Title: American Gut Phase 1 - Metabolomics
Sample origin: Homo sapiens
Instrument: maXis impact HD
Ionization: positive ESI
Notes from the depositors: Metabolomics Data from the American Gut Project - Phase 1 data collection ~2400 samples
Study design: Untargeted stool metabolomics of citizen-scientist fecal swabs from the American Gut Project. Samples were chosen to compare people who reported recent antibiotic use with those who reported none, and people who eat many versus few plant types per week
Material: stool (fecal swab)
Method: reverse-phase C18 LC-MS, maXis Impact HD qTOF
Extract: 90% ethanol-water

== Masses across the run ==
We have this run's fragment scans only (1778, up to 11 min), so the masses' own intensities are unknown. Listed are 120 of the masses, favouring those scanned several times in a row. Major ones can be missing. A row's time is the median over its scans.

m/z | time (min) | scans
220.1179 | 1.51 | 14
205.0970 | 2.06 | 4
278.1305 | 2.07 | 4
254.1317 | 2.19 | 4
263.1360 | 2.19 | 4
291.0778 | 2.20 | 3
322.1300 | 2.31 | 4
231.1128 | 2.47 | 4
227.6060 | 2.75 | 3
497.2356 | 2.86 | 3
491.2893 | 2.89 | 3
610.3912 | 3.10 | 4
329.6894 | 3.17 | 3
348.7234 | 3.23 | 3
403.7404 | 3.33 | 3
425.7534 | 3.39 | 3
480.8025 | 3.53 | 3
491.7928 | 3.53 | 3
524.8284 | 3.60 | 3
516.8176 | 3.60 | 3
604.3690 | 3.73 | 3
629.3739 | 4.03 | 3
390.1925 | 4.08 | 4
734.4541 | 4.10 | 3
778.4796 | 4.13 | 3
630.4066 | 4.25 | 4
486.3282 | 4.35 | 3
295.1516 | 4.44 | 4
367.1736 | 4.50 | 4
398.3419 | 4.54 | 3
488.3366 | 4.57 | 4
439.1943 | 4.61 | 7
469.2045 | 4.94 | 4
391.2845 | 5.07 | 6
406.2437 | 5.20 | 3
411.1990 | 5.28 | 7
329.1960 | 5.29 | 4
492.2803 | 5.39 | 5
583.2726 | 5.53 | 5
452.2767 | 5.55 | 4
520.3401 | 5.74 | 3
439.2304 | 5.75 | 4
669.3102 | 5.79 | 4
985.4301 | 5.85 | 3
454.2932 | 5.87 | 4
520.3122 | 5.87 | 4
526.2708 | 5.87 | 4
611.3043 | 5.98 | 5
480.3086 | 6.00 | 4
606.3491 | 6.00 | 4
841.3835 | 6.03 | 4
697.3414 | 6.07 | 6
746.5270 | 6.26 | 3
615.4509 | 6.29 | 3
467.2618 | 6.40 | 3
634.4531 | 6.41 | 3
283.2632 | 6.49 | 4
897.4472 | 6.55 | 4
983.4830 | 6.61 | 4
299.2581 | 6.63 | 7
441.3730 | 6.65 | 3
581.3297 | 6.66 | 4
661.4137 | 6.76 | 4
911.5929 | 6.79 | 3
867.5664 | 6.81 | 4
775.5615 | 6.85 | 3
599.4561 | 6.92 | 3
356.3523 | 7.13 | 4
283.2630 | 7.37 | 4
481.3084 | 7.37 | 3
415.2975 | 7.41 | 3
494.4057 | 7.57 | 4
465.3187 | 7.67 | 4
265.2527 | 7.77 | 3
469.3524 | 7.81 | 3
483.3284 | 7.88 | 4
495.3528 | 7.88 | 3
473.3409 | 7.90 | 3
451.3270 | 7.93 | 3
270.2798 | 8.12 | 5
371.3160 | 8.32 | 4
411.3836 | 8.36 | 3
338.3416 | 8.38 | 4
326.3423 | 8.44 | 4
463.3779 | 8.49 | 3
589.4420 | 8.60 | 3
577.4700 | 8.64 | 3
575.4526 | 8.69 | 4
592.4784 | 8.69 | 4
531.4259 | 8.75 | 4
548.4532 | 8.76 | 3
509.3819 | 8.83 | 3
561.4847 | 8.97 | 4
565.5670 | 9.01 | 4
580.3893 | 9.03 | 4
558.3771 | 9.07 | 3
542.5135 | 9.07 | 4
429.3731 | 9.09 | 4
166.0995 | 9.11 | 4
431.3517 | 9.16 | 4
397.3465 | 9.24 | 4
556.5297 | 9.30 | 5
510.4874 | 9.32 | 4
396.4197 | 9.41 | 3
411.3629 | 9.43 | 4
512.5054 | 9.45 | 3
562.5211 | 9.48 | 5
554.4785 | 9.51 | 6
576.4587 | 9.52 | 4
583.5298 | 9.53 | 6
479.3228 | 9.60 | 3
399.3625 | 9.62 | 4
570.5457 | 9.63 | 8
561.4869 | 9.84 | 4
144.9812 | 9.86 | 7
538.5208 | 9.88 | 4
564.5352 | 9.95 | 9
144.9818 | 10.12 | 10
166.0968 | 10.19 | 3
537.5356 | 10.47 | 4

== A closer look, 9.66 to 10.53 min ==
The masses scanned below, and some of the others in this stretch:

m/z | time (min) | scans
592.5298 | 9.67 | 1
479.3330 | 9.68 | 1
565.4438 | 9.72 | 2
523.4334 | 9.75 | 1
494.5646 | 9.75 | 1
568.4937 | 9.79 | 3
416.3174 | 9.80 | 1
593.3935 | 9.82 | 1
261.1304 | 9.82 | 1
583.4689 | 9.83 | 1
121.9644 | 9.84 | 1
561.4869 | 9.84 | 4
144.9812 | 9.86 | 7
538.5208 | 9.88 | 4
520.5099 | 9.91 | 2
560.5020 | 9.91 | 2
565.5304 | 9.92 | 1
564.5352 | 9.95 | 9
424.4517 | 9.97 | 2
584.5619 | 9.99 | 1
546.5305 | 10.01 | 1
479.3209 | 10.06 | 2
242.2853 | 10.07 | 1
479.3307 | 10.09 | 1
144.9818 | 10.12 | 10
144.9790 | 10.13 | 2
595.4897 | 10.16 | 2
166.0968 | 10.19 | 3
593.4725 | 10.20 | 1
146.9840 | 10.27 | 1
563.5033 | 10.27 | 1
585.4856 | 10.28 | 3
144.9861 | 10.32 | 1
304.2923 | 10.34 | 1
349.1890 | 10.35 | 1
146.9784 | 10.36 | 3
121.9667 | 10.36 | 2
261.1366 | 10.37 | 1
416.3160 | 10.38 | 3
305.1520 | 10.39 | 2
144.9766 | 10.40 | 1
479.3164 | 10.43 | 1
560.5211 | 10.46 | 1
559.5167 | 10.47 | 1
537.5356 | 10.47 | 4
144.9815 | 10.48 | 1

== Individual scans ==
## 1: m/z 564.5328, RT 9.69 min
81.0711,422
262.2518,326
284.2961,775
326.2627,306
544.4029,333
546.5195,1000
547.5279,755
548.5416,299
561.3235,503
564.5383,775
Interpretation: Not annotated.

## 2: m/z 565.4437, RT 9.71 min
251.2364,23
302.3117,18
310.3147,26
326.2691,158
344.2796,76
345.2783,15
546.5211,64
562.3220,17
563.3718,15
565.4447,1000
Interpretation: Tentative composition C32H62NaO6+. This ion alone may not settle the call.

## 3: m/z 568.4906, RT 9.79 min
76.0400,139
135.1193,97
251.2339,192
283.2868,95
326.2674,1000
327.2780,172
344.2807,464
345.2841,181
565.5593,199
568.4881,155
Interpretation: Unknown.

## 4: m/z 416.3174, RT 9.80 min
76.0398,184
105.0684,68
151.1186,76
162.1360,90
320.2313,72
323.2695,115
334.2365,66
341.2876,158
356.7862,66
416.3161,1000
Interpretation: The ion is C26H42NO3+. This scan alone may not settle the call.

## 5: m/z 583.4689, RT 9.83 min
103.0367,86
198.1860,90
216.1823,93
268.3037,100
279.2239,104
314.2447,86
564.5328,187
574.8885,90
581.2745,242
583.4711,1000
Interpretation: Tentative composition C36H64NaO4+. This ion alone may not settle the call.

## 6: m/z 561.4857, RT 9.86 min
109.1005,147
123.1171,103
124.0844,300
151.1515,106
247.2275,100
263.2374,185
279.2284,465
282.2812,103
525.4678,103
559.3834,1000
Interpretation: The ion is C36H65O4+. This scan alone may not settle the call.

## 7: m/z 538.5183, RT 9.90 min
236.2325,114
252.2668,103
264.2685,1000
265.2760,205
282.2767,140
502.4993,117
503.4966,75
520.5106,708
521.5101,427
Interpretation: Fragments are those of a ceramide. Mass fits Cer 18:1;O2/16:0, C34H67NO3, as [M+H]+.
Fragment ions: 502.4993 C34H64NO+ loss of 2 H2O | 264.2685 C18H34N+

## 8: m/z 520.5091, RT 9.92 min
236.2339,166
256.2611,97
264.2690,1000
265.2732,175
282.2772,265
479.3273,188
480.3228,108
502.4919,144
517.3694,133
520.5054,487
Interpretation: Elutes with scan 7, and the two masses fit one molecule, C34H67NO3, as [M+H]+ there and [M+H-H2O]+ here. So this ion is probably C34H66NO2+.

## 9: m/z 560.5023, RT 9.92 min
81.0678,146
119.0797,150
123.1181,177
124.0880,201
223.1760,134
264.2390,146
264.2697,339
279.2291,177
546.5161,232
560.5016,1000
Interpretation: Elutes with scan 7, and the two masses fit one molecule, C34H67NO3, as [M+H]+ there and [M+Na]+ here. Without that clue: The ion is C36H66NO3+. This scan alone may not settle the call.

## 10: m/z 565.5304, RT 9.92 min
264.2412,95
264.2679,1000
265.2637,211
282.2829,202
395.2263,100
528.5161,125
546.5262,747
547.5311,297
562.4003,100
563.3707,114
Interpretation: Likely the lipid Cer 35:3;O2 (C35H65NO3, [M+NH4]+). Some main peaks are unassigned, so the spectrum may be mixed.

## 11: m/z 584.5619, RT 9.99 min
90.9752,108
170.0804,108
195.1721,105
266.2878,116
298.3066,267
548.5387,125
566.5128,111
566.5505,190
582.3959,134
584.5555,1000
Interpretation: Losses from the precursor: H2O to 566.5505, 2 H2O to 548.5387.

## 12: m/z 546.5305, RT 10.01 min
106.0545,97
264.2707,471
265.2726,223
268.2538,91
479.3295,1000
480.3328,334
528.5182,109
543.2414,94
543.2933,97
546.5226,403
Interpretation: Losses from the precursor: H2O to 528.5182.

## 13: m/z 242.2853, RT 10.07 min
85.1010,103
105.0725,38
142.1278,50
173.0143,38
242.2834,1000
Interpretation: The ion is C16H36N+. This scan alone may not settle the call.

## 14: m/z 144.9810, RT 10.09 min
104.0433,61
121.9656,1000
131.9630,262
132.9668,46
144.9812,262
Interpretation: Likely inorganic or metal-containing ion. (p = 0.80)

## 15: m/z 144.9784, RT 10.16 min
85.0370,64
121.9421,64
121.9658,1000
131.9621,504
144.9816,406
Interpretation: Likely inorganic or metal-containing ion. (p = 0.80)

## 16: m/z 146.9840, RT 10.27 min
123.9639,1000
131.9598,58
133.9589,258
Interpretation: Likely inorganic or metal-containing ion. (p = 0.80)

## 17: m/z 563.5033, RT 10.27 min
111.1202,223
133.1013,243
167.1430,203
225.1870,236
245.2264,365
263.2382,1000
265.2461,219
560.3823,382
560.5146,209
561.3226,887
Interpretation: Tentative composition C36H67O4+.

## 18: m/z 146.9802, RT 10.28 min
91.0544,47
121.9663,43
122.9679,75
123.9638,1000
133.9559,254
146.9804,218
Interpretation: Tentative composition C5H2N2NaS+. What was isolated is the M+2 isotope of that ion.

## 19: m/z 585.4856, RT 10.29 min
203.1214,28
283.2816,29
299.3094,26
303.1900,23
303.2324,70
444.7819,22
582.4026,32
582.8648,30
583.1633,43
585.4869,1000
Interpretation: Tentative composition C38H65O4+. This scan alone may not settle the call.

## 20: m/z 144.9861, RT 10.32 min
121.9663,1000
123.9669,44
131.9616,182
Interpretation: Tentative composition C5H2N2NaS+. Some main peaks are unassigned, so the spectrum may be mixed.

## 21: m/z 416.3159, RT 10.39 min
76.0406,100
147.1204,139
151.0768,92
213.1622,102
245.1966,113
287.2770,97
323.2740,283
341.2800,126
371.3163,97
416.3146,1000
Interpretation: The ion is C26H42NO3+.

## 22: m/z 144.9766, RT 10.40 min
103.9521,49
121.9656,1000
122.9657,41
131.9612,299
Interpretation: Likely inorganic or metal-containing ion. This scan alone may not settle the call. (p = 0.71)

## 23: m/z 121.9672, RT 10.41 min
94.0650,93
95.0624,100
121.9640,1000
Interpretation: Likely inorganic or metal-containing ion. This scan alone may not settle the call. (p = 0.61)

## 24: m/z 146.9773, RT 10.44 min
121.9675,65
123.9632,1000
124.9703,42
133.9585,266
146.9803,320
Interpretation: Likely inorganic or metal-containing ion. (p = 0.80)

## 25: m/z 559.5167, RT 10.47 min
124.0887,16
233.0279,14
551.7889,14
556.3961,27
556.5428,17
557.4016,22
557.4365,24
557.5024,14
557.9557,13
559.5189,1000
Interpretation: Tentative composition C34H68N2NaO2+. This ion alone may not settle the call.

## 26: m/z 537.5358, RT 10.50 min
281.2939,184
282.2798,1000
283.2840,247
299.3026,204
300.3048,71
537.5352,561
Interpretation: Likely formula C34H68N2O2 ([M+H]+, ion C34H69N2O2+). This scan alone may not settle the call. (p = 0.93).
Fragment ions: 537.5352 C34H69N2O2+ (precursor) | 282.2798 C18H36NO+ | 281.2939 C18H37N2+
Candidates for C34H68N2O2 [M+H]+, with the chance of each: N-[2-(hexadecanoylamino)ethyl]hexadecanamide, CCCCCCCCCCCCCCCC(=O)NCCNC(=O)CCCCCCCCCCCCCCC 0.45 | not listed 0.55

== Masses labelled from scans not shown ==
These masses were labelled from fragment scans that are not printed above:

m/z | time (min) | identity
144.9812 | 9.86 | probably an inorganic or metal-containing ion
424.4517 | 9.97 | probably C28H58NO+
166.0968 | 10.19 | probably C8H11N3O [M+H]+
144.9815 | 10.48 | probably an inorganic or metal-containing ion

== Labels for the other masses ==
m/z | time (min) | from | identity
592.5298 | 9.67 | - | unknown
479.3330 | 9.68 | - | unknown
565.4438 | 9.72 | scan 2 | tentatively C32H62NaO6+
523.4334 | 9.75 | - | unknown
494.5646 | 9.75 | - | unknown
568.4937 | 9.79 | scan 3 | unknown
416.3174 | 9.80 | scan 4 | probably C26H42NO3+
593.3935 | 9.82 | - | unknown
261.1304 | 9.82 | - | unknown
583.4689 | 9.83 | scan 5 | tentatively C36H64NaO4+
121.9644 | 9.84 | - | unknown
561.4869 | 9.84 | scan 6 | probably C36H65O4+
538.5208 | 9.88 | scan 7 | Cer 18:1;O2/16:0, C34H67NO3 [M+H]+
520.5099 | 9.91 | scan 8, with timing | probably [M+H-H2O]+ of the molecule that gives 538.5208 (Cer 18:1;O2/16:0)
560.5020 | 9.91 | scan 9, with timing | probably C36H66NO3+, though it may just be [M+Na]+ of the molecule that gives 538.5208 (Cer 18:1;O2/16:0)
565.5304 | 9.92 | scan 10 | likely Cer 35:3;O2, C35H65NO3 [M+NH4]+ (the spectrum may be mixed)
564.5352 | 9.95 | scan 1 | unknown
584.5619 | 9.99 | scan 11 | unknown
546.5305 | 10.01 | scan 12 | unknown
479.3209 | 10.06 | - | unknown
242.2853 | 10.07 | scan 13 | probably C16H36N+
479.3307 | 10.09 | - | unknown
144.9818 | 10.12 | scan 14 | probably an inorganic or metal-containing ion
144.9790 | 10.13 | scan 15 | probably an inorganic or metal-containing ion
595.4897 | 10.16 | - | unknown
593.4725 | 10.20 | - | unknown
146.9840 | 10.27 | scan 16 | probably an inorganic or metal-containing ion
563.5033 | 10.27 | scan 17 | tentatively C36H67O4+
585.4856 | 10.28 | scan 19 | tentatively C38H65O4+
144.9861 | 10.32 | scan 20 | tentatively C5H2N2NaS+ (the spectrum may be mixed)
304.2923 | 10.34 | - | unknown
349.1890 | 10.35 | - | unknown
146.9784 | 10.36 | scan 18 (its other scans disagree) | perhaps an isotope peak of C5H2N2NaS+
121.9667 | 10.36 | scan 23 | probably an inorganic or metal-containing ion
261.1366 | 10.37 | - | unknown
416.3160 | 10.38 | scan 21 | probably C26H42NO3+
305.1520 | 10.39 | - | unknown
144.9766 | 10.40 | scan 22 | probably an inorganic or metal-containing ion
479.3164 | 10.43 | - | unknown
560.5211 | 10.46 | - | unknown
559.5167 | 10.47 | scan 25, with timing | probably [M+Na]+ of the molecule that gives 537.5356 (C34H68N2O2)
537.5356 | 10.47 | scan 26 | probably C34H68N2O2 [M+H]+

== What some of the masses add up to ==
- At 9.88 min, 2 masses probably come from one molecule, Cer 18:1;O2/16:0 (C34H67NO3): 538.5208 [M+H]+ and 520.5099 [M+H-H2O]+.
- At 10.47 min, 2 masses probably come from one molecule, C34H68N2O2: 537.5356 [M+H]+ and 559.5167 [M+Na]+.